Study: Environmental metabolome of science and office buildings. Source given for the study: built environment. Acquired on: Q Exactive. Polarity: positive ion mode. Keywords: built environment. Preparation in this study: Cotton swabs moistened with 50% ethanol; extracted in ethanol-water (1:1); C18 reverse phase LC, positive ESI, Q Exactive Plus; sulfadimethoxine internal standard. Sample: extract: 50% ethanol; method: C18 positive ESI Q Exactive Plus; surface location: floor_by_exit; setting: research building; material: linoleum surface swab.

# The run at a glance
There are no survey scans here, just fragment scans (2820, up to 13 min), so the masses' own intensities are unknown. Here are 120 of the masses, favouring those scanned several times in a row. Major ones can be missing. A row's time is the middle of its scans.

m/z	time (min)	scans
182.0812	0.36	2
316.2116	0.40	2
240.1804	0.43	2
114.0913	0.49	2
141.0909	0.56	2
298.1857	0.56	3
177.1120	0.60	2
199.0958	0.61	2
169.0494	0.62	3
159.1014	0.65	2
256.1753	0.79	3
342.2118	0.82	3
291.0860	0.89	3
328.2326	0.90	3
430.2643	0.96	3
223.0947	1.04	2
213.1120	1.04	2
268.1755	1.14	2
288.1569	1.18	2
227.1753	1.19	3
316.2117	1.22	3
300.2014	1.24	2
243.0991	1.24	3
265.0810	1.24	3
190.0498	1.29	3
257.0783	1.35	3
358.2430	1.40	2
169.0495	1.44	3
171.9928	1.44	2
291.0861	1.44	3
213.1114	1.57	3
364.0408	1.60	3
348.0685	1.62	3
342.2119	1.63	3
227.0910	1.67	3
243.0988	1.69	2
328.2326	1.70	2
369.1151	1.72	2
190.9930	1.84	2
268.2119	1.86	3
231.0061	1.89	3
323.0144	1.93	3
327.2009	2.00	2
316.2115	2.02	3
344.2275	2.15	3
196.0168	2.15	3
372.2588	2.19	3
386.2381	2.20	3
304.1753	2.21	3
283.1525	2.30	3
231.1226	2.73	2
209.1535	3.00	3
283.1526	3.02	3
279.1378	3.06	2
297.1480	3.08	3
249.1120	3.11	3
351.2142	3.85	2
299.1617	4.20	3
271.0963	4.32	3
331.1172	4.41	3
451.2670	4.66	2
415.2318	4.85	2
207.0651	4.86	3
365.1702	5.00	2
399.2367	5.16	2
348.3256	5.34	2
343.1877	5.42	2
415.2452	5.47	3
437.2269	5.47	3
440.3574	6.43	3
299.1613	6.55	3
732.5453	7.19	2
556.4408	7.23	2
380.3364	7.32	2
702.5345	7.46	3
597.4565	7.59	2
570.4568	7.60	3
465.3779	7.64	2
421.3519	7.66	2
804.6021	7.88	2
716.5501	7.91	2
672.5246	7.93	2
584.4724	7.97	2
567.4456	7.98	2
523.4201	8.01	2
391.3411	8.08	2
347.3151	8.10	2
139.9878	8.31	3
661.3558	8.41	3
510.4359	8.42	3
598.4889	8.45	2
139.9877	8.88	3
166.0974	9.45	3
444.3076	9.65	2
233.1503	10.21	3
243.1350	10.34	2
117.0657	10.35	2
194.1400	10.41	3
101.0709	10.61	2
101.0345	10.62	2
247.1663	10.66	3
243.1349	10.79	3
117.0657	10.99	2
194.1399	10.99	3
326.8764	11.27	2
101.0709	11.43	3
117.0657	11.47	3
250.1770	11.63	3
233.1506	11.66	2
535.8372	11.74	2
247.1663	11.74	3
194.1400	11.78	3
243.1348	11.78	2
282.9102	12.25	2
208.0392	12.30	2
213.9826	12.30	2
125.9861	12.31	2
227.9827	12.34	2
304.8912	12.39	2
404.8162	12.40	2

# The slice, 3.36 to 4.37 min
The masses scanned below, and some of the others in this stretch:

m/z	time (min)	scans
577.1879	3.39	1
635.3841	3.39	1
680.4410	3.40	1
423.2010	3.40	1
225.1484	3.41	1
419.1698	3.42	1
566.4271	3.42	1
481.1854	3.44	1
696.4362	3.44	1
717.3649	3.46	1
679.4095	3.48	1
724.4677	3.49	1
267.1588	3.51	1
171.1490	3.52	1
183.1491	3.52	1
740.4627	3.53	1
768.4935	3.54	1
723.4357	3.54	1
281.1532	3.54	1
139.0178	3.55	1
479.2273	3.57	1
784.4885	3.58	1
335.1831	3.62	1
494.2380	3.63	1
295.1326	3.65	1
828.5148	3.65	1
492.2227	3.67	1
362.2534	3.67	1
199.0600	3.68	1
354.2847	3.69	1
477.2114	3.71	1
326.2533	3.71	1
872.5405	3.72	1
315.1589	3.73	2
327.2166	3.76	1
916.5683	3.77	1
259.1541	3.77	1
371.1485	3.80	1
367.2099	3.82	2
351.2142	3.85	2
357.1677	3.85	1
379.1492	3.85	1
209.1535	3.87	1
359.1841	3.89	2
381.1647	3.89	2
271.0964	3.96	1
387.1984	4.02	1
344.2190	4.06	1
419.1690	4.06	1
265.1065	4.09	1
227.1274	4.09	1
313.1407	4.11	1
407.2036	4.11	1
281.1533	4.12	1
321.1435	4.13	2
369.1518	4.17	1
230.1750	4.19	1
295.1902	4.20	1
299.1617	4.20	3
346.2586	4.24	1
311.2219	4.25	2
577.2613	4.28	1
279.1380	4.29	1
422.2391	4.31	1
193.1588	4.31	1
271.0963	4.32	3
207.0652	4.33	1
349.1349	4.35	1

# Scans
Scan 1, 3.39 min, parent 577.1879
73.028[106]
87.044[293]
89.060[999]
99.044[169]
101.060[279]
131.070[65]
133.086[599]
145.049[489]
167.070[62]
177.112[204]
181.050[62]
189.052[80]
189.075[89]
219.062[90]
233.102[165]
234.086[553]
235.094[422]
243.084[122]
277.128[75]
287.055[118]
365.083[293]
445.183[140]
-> Likely formula C26H34O13 ([M+Na]+, ion C26H34NaO13+). This scan alone may not settle the call.
Chance of each structure for C26H34O13 [M+Na]+:
COc1cc(C(=O)OCC2OC(Oc3c(OC)cc(CCCO)cc3OC)C(O)C(O)C2O)cc(OC)c1O (in silico) 0.16
other 0.84
Assigned peaks:
445.183 C22H30NaO8+
365.083 C15H18NaO9+
287.055 C15H11O6+
277.128 C12H21O7+
243.084 C9H16NaO6+
235.094 C11H16NaO4+
234.086 C11H15NaO4+•
233.102 C10H17O6+
219.062 C10H12NaO4+
189.075 C8H13O5+
189.052 C9H10NaO3+
181.050 C9H9O4+
177.112 C8H17O4+
167.070 C9H11O3+
145.049 C6H9O4+
133.086 C6H13O3+
131.070 C6H11O3+
101.060 C5H9O2+
99.044 C5H7O2+
89.060 C4H9O2+
87.044 C4H7O2+
73.028 C3H5O2+

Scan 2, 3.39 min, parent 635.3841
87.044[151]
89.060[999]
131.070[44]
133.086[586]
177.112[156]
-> Likely HO-PEG14-OH, OCCOCCOCCOCCOCCOCCOCCOCCOCCOCCOCCOCCOCCOCCO (C28H58O15, [M+H]+).
Chance of each structure for C28H58O15 [M+H]+:
HO-PEG14-OH, OCCOCCOCCOCCOCCOCCOCCOCCOCCOCCOCCOCCOCCOCCO 0.83
other 0.17
Assigned peaks:
177.112 C8H17O4+
133.086 C6H13O3+
131.070 C6H11O3+
89.060 C4H9O2+
87.044 C4H7O2+

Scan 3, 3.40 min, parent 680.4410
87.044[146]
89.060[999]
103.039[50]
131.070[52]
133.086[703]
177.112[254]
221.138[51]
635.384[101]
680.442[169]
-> Likely formula C30H62O15 ([M+NH4]+, ion C30H66NO15+).
Chance of each structure for C30H62O15 [M+NH4]+:
CCOCCOCCOCCOCCOCCOCCOCCOCCOCCOCCOCCOCCOCCOCCO 0.43
OCCOCCOCCOCCOCCOCCOCCCCOCCOCCOCCOCCOCCOCCOCCO 0.17
other 0.40
Assigned peaks:
680.442 precursor
635.384 C28H59O15+
221.138 C10H21O5+
177.112 C8H17O4+
133.086 C6H13O3+
131.070 C6H11O3+
103.039 C4H7O3+
89.060 C4H9O2+
87.044 C4H7O2+

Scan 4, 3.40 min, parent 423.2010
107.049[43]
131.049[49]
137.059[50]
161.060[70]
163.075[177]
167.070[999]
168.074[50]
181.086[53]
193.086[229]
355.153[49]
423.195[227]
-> Tentatively 5,5'-Dimethoxysecoisolariciresinol, COc1cc(CC(CO)C(CO)Cc2cc(OC)c(O)c(OC)c2)cc(OC)c1O (C22H30O8, [M+H]+).
Chance of each structure for C22H30O8 [M+H]+:
5,5'-Dimethoxysecoisolariciresinol, COc1cc(CC(CO)C(CO)Cc2cc(OC)c(O)c(OC)c2)cc(OC)c1O 0.56
COc1cc(CC(O)C(O)CC(O)CCc2cc(OC)c(O)c(OC)c2)ccc1O 0.04
other 0.40
Assigned peaks:
355.153 C21H23O5+
193.086 C11H13O3+
181.086 C10H13O3+
167.070 C9H11O3+
163.075 C10H11O2+
161.060 C10H9O2+
137.059 C8H9O2+
131.049 C9H7O+
107.049 C7H7O+

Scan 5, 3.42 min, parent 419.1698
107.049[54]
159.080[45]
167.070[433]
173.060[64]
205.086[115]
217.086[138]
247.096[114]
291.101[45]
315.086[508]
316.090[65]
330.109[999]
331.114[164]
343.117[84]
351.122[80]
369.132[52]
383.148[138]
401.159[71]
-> Likely syringaresinol, COc1cc(C2OCC3C(c4cc(OC)c(O)c(OC)c4)OCC23)cc(OC)c1O or a close isomer (C22H26O8, [M+H]+).
Chance of each structure for C22H26O8 [M+H]+:
syringaresinol, COc1cc(C2OCC3C(c4cc(OC)c(O)c(OC)c4)OCC23)cc(OC)c1O 0.43
other 0.57
Assigned peaks:
401.159 C22H25O7+
383.148 C22H23O6+
369.132 C21H21O6+
351.122 C21H19O5+
343.117 C19H19O6+
330.109 C18H18O6+•
315.086 C17H15O6+
291.101 C19H15O3+
247.096 C14H15O4+
217.086 C13H13O3+
205.086 C12H13O3+
173.060 C11H9O2+
167.070 C9H11O3+
159.080 C11H11O+
107.049 C7H7O+

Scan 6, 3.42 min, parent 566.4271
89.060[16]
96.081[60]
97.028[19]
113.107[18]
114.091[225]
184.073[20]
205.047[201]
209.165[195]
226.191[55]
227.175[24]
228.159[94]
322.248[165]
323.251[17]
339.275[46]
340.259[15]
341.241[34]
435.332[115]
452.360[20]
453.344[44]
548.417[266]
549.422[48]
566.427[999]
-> Tentatively O=C1CCCCCNC(=O)CCCCCNC(=O)CCCCCNC(=O)CCCCCNC(=O)CCCCCN1 (C30H55N5O5, [M+H]+).
Chance of each structure for C30H55N5O5 [M+H]+:
O=C1CCCCCNC(=O)CCCCCNC(=O)CCCCCNC(=O)CCCCCNC(=O)CCCCCN1 0.57
other 0.43
Assigned peaks:
566.427 precursor
548.417 C30H54N5O4+
453.344 C24H45N4O4+
452.360 C24H46N5O3+
435.332 C24H43N4O3+
341.241 C16H31N5O3+•
340.259 C18H34N3O3+
339.275 C18H35N4O2+
322.248 C18H32N3O2+
228.159 C12H22NO3+
227.175 C12H23N2O2+
226.191 C12H24N3O+
209.165 C12H21N2O+
205.047 C9H7N3O3+•
114.091 C6H12NO+
113.107 C6H13N2+
97.028 C5H5O2+
96.081 C6H10N+

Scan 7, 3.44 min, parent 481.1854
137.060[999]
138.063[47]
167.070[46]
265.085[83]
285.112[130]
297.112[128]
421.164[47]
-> Tentative composition C27H29O8+.
Assigned peaks:
421.164 C25H25O6+
297.112 C18H17O4+
285.112 C17H17O4+
265.085 C17H13O3+
167.070 C9H11O3+
137.060 C8H9O2+

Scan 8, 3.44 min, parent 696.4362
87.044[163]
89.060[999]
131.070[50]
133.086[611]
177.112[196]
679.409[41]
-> Likely HO-PEG15-OH, OCCOCCOCCOCCOCCOCCOCCOCCOCCOCCOCCOCCOCCOCCOCCO (C30H62O16, [M+NH4]+).
Chance of each structure for C30H62O16 [M+NH4]+:
HO-PEG15-OH, OCCOCCOCCOCCOCCOCCOCCOCCOCCOCCOCCOCCOCCOCCOCCO 0.89
other 0.11
Assigned peaks:
679.409 C30H63O16+
177.112 C8H17O4+
133.086 C6H13O3+
131.070 C6H11O3+
89.060 C4H9O2+
87.044 C4H7O2+

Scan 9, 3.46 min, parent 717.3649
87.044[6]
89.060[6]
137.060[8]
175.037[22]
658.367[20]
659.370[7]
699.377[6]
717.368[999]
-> Appears at about the same time as scan 8, and the two masses fit one molecule, C30H62O16, as [M+NH4]+ there and [M+K]+ here. Likely HO-PEG15-OH, OCCOCCOCCOCCOCCOCCOCCOCCOCCOCCOCCOCCOCCOCCOCCO (C30H62O16, [M+K]+). This ion alone may not settle the call.
Assigned peaks:
717.368 precursor
175.037 C5H12KO4+
137.060 C8H9O2+
89.060 C4H9O2+
87.044 C4H7O2+

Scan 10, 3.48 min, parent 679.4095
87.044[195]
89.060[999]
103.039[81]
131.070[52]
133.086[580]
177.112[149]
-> Elutes with scan 8, and the two masses fit one molecule, C30H62O16, as [M+NH4]+ there and [M+H]+ here. Likely HO-PEG15-OH, OCCOCCOCCOCCOCCOCCOCCOCCOCCOCCOCCOCCOCCOCCOCCO (C30H62O16, [M+H]+). Class: Organooxygen compounds.
Chance of each structure for C30H62O16 [M+H]+:
HO-PEG15-OH, OCCOCCOCCOCCOCCOCCOCCOCCOCCOCCOCCOCCOCCOCCOCCO 0.86
other 0.14
Assigned peaks:
177.112 C8H17O4+
133.086 C6H13O3+
131.070 C6H11O3+
103.039 C4H7O3+
89.060 C4H9O2+
87.044 C4H7O2+

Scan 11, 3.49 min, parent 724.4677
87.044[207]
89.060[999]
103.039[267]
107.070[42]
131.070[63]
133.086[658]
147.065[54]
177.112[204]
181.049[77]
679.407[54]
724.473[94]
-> Tentative composition C32H70NO16+.
Chance of each structure for C32H66O16 [M+NH4]+:
OCCOCCOCCOCCOCCOCCOCCOCCCCOCCOCCOCCOCCOCCOCCOCCO (in silico) 0.11
CCOCCOCCOCCOCCOCCOCCOCCOCCOCCOCCOCCOCCOCCOCCOCCO 0.04
other 0.85
Assigned peaks:
724.473 precursor
181.049 C9H9O4+
177.112 C8H17O4+
147.065 C6H11O4+
133.086 C6H13O3+
131.070 C6H11O3+
107.070 C4H11O3+
103.039 C4H7O3+
89.060 C4H9O2+
87.044 C4H7O2+

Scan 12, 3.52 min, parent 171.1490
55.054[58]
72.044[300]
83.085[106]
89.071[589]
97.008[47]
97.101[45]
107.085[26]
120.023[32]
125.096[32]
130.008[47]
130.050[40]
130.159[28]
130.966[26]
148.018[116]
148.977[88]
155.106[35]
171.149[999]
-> Likely formula C9H18N2O ([M+H]+, ion C9H19N2O+).
Chance of each structure for C9H18N2O [M+H]+:
3-Cyclohexyl-1,1-dimethylurea, CN(C)C(=O)NC1CCCCC1 0.48
other 0.52
Assigned peaks:
171.149 precursor
125.096 C8H13O+
107.085 C8H11+
97.101 C7H13+
89.071 C3H9N2O+
83.085 C6H11+
72.044 C3H6NO+
55.054 C4H7+

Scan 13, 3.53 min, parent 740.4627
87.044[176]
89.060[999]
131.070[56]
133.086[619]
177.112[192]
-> Likely HO-PEG16-OH, OCCOCCOCCOCCOCCOCCOCCOCCOCCOCCOCCOCCOCCOCCOCCOCCO (C32H66O17, [M+NH4]+).
Chance of each structure for C32H66O17 [M+NH4]+:
HO-PEG16-OH, OCCOCCOCCOCCOCCOCCOCCOCCOCCOCCOCCOCCOCCOCCOCCOCCO 0.84
other 0.16
Assigned peaks:
177.112 C8H17O4+
133.086 C6H13O3+
131.070 C6H11O3+
89.060 C4H9O2+
87.044 C4H7O2+

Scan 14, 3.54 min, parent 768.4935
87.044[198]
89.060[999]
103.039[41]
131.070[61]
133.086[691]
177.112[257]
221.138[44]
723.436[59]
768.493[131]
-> Likely formula C34H70O17 ([M+NH4]+, ion C34H74NO17+).
Chance of each structure for C34H70O17 [M+NH4]+:
CCC(CO)(COCCOCCOCCOCCOCCOCCOCCO)COCCOCCOCCOCCOCCOCCOCCO (in silico) 0.07
CCC(COCCOCCOCCOCCO)(COCCOCCOCCOCCOCCO)COCCOCCOCCOCCOCCO (in silico) 0.04
other 0.89
Assigned peaks:
768.493 precursor
723.436 C32H67O17+
221.138 C10H21O5+
177.112 C8H17O4+
133.086 C6H13O3+
131.070 C6H11O3+
103.039 C4H7O3+
89.060 C4H9O2+
87.044 C4H7O2+

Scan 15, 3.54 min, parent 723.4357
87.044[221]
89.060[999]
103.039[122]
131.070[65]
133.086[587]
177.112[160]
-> Elutes with scan 13, and the two masses fit one molecule, C32H66O17, as [M+NH4]+ there and [M+H]+ here. [M+H]+ of C32H66O17: HO-PEG16-OH, OCCOCCOCCOCCOCCOCCOCCOCCOCCOCCOCCOCCOCCOCCOCCOCCO.
Chance of each structure for C32H66O17 [M+H]+:
HO-PEG16-OH, OCCOCCOCCOCCOCCOCCOCCOCCOCCOCCOCCOCCOCCOCCOCCOCCO 0.94
other 0.06
Assigned peaks:
177.112 C8H17O4+
133.086 C6H13O3+
131.070 C6H11O3+
103.039 C4H7O3+
89.060 C4H9O2+
87.044 C4H7O2+

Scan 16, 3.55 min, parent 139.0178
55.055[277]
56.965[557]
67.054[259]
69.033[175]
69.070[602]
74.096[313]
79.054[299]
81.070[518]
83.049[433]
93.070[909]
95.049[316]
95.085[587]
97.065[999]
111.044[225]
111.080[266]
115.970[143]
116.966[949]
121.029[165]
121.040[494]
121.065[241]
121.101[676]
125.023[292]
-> Fragments with one fitting formula: 55.055 C4H7+.

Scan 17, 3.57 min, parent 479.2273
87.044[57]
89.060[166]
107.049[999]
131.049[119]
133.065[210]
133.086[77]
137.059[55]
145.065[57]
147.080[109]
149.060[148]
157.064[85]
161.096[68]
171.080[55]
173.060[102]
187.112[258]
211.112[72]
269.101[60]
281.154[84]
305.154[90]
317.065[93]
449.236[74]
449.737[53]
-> [M+H]+ of C25H34O9; a weak lead is OCC1OC(OC(CCc2ccc(O)cc2)CC(O)CCc2ccc(O)cc2)C(O)C(O)C1O or something close to it.
Assigned peaks:
281.154 C19H21O2+
269.101 C13H17O6+
211.112 C15H15O+
187.112 C13H15O+
173.060 C11H9O2+
171.080 C12H11O+
161.096 C11H13O+
157.064 C11H9O+
149.060 C9H9O2+
147.080 C10H11O+
145.065 C10H9O+
137.059 C8H9O2+
133.086 C6H13O3+
133.065 C9H9O+
131.049 C9H7O+
107.049 C7H7O+
89.060 C4H9O2+
87.044 C4H7O2+

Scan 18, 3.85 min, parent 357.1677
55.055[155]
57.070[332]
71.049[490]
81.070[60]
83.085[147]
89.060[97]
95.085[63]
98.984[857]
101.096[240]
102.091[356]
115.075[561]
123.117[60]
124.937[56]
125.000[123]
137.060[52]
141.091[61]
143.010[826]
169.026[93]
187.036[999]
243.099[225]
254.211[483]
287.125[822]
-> Fragments with one fitting formula: 141.091 C8H13O2+, 137.060 C8H9O2+, 123.117 C9H15+, 115.075 C6H11O2+, 102.091 C5H12NO+, 101.096 C6H13O+, 95.085 C7H11+, 89.060 C4H9O2+, 83.085 C6H11+, 81.070 C6H9+, 71.049 C4H7O+, 57.070 C4H9+, 55.055 C4H7+.

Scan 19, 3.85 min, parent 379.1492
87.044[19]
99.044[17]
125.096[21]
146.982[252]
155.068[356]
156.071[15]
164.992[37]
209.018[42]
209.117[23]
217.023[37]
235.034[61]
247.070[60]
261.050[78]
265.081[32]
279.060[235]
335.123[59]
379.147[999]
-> Fragments with one fitting formula: 125.096 C8H13O+, 87.044 C4H7O2+.

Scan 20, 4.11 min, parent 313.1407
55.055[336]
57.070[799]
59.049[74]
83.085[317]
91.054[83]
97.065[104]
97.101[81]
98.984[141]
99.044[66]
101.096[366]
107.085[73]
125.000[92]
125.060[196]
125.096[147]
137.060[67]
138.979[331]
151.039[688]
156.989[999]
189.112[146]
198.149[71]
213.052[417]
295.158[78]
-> Fragments with one fitting formula: 125.096 C8H13O+, 125.060 C7H9O2+, 107.085 C8H11+, 101.096 C6H13O+, 99.044 C5H7O2+, 97.101 C7H13+, 97.065 C6H9O+, 91.054 C7H7+, 83.085 C6H11+, 59.049 C3H7O+, 57.070 C4H9+, 55.055 C4H7+. Candidate ion formulas, none certain: C12H26O7P+, score 0.25; C17H22NaO4+, score 0.08. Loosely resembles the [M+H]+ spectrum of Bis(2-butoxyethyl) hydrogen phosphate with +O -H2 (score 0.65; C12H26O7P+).

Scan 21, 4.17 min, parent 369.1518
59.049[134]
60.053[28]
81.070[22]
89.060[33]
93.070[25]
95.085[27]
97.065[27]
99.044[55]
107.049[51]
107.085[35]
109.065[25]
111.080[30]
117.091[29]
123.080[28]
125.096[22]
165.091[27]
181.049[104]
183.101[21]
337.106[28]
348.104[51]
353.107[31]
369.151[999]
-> Likely formula C16H26O8 ([M+Na]+, ion C16H26NaO8+). This ion alone may not settle the call.
Assigned peaks:
369.151 precursor
183.101 C10H15O3+
181.049 C9H9O4+
165.091 C10H13O2+
125.096 C8H13O+
123.080 C8H11O+
117.091 C6H13O2+
111.080 C7H11O+
109.065 C7H9O+
107.085 C8H11+
107.049 C7H7O+
99.044 C5H7O2+
97.065 C6H9O+
95.085 C7H11+
93.070 C7H9+
89.060 C4H9O2+
81.070 C6H9+
59.049 C3H7O+

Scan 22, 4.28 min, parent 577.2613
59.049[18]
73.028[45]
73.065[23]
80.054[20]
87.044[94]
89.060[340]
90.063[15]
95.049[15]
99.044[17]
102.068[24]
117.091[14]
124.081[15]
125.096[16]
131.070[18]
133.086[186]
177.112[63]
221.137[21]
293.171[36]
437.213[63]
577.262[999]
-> Tentative composition C26H37N6O9+. The call may need more than this one scan.
Assigned peaks:
577.262 precursor
437.213 C19H29N6O6+
177.112 C8H17O4+
133.086 C6H13O3+
131.070 C6H11O3+
125.096 C8H13O+
117.091 C6H13O2+
99.044 C5H7O2+
95.049 C6H7O+
89.060 C4H9O2+
87.044 C4H7O2+
73.065 C4H9O+
73.028 C3H5O2+
59.049 C3H7O+

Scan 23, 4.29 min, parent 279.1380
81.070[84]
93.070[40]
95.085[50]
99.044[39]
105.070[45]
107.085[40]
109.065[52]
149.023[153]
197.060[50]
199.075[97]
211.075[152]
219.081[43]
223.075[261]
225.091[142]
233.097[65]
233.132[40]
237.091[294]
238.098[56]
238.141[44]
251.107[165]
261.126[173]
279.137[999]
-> Composition C19H19O2+; not identified further.
Assigned peaks:
279.137 precursor
261.126 C19H17O+
251.107 C17H15O2+
237.091 C16H13O2+
233.132 C18H17+
233.097 C17H13O+
225.091 C15H13O2+
223.075 C15H11O2+
219.081 C16H11O+
211.075 C14H11O2+
199.075 C13H11O2+
197.060 C13H9O2+
109.065 C7H9O+
107.085 C8H11+
105.070 C8H9+
99.044 C5H7O2+
95.085 C7H11+
93.070 C7H9+
81.070 C6H9+

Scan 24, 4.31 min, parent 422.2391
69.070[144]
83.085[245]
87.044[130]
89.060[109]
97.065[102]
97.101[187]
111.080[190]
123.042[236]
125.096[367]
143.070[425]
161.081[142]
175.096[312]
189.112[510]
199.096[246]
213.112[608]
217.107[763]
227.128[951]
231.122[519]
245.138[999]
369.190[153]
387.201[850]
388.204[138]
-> Tentative composition C19H36NO9+.
Assigned peaks:
387.201 C19H31O8+
369.190 C19H29O7+
245.138 C12H21O5+
231.122 C11H19O5+
227.128 C12H19O4+
217.107 C10H17O5+
213.112 C11H17O4+
199.096 C10H15O4+
189.112 C9H17O4+
175.096 C8H15O4+
161.081 C7H13O4+
143.070 C7H11O3+
125.096 C8H13O+
111.080 C7H11O+
97.101 C7H13+
97.065 C6H9O+
89.060 C4H9O2+
87.044 C4H7O2+
83.085 C6H11+
69.070 C5H9+

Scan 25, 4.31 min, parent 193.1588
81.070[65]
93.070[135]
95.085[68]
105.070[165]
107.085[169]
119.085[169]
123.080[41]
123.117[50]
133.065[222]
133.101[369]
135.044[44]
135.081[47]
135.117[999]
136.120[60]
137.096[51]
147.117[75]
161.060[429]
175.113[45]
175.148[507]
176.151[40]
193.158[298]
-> Likely formula C13H20O ([M+H]+, ion C13H21O+).
Assigned peaks:
193.158 precursor
175.148 C13H19+
147.117 C11H15+
137.096 C9H13O+
135.117 C10H15+
135.081 C9H11O+
133.101 C10H13+
123.117 C9H15+
123.080 C8H11O+
119.085 C9H11+
107.085 C8H11+
105.070 C8H9+
95.085 C7H11+
93.070 C7H9+
81.070 C6H9+

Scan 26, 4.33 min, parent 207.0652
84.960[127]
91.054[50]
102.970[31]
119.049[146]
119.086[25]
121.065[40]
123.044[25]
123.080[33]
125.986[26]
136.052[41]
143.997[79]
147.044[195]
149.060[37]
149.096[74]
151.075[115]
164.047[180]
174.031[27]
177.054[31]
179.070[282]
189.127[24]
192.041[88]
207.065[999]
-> Composition C11H11O4+; not identified further.
Assigned peaks:
207.065 precursor
192.041 C10H8O4+•
179.070 C10H11O3+
177.054 C10H9O3+
164.047 C9H8O3+•
151.075 C9H11O2+
149.060 C9H9O2+
147.044 C9H7O2+
136.052 C8H8O2+•
123.080 C8H11O+
123.044 C7H7O2+
121.065 C8H9O+
119.086 C9H11+
119.049 C8H7O+
91.054 C7H7+

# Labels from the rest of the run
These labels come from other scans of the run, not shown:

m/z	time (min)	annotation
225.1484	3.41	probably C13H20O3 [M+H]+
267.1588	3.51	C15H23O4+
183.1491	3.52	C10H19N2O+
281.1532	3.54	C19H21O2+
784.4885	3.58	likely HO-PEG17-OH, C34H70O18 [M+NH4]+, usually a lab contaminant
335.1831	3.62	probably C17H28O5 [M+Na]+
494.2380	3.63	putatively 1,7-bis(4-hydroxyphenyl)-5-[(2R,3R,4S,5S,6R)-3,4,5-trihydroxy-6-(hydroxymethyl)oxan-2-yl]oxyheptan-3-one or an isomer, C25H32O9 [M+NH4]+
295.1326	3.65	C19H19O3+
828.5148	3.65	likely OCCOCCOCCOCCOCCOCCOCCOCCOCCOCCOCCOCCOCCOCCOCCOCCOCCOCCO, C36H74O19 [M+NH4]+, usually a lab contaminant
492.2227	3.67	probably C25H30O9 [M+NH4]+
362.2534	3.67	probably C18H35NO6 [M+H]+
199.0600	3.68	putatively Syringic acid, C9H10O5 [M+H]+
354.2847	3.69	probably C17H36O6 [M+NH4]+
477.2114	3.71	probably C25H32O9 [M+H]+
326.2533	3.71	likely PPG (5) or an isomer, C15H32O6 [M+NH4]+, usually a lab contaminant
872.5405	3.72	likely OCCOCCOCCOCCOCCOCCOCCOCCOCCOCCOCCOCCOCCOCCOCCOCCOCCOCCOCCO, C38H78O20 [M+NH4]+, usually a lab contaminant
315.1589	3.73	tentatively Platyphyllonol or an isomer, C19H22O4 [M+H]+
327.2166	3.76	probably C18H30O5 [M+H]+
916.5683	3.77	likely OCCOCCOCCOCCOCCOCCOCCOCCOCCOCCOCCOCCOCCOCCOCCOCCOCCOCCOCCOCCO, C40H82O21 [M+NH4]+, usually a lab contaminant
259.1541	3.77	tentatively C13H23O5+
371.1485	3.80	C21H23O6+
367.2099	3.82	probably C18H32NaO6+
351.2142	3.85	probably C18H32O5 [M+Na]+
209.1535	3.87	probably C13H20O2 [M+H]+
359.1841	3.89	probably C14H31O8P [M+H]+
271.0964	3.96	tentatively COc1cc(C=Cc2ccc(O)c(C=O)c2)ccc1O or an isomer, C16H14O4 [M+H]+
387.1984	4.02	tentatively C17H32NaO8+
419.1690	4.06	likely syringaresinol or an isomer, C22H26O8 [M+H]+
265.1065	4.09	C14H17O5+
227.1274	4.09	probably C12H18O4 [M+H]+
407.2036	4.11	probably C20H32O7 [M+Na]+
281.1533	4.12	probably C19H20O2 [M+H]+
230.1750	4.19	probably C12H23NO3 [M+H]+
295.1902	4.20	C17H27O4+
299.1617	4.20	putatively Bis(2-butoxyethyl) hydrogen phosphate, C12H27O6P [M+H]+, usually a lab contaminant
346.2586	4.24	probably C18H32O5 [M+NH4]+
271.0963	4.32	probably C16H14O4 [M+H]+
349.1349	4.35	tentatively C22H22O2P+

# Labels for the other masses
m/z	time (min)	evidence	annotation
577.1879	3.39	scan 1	probably C26H34O13 [M+Na]+
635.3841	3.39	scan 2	likely HO-PEG14-OH, C28H58O15 [M+H]+, usually a lab contaminant
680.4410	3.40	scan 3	probably C30H62O15 [M+NH4]+, in a PEG-type series, so probably a contaminant
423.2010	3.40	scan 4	tentatively 5,5'-Dimethoxysecoisolariciresinol, C22H30O8 [M+H]+
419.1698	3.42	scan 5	likely syringaresinol or an isomer, C22H26O8 [M+H]+
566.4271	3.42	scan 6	tentatively O=C1CCCCCNC(=O)CCCCCNC(=O)CCCCCNC(=O)CCCCCNC(=O)CCCCCN1, C30H55N5O5 [M+H]+, usually a lab contaminant
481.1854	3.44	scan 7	tentatively C27H29O8+
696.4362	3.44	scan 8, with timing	probably [M+NH4]+ of the molecule that gives 679.4095 (likely HO-PEG15-OH), usually a lab contaminant
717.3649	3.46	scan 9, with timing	probably [M+K]+ of the molecule that gives 679.4095 (likely HO-PEG15-OH), usually a lab contaminant
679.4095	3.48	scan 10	likely HO-PEG15-OH, C30H62O16 [M+H]+, usually a lab contaminant
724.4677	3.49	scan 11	tentatively C32H70NO16+
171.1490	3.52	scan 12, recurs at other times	probably C9H18N2O [M+H]+ (perhaps background, or a peak's tail)
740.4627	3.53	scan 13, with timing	probably [M+NH4]+ of the molecule that gives 723.4357 (HO-PEG16-OH), usually a lab contaminant
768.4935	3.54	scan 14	probably C34H70O17 [M+NH4]+
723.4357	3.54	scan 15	HO-PEG16-OH, C32H66O17 [M+H]+, usually a lab contaminant
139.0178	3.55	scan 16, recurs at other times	not assigned (perhaps background, or a peak's tail)
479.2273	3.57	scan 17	tentatively OCC1OC(OC(CCc2ccc(O)cc2)CC(O)CCc2ccc(O)cc2)C(O)C(O)C1O or an isomer, C25H34O9 [M+H]+
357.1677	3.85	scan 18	not assigned
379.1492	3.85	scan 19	not assigned
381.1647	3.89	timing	probably [M+Na]+ of the molecule that gives 359.1841 (C14H31O8P)
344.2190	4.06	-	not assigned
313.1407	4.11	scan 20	not assigned
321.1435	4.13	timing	probably [M+Na]+ of the molecule that gives 299.1617 (putatively Bis(2-butoxyethyl) hydrogen phosphate), usually a lab contaminant
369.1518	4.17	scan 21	probably C16H26O8 [M+Na]+
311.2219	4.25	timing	probably [M+H-H2O]+ of the molecule that gives 346.2586 (C18H32O5)
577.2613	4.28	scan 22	tentatively C26H37N6O9+
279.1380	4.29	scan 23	C19H19O2+
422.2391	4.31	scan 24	tentatively C19H36NO9+
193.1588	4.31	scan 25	probably C13H20O [M+H]+
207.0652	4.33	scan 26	C11H11O4+

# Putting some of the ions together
- At 3.48 min, 3 masses probably come from one molecule, likely HO-PEG15-OH (C30H62O16), usually a lab contaminant: 679.4095 [M+H]+, 696.4362 [M+NH4]+ and 717.3649 [M+K]+.
- At 3.54 min, 2 masses probably come from one molecule, HO-PEG16-OH (C32H66O17), usually a lab contaminant: 723.4357 [M+H]+ and 740.4627 [M+NH4]+.
- At 3.89 min, 2 masses probably come from one molecule, C14H31O8P: 359.1841 [M+H]+ and 381.1647 [M+Na]+.
- At 4.20 min, 2 masses probably come from one molecule, putatively Bis(2-butoxyethyl) hydrogen phosphate (C12H27O6P), usually a lab contaminant: 299.1617 [M+H]+ and 321.1435 [M+Na]+.
- At 4.24 min, 2 masses probably come from one molecule, C18H32O5: 346.2586 [M+NH4]+ and 311.2219 [M+H-H2O]+.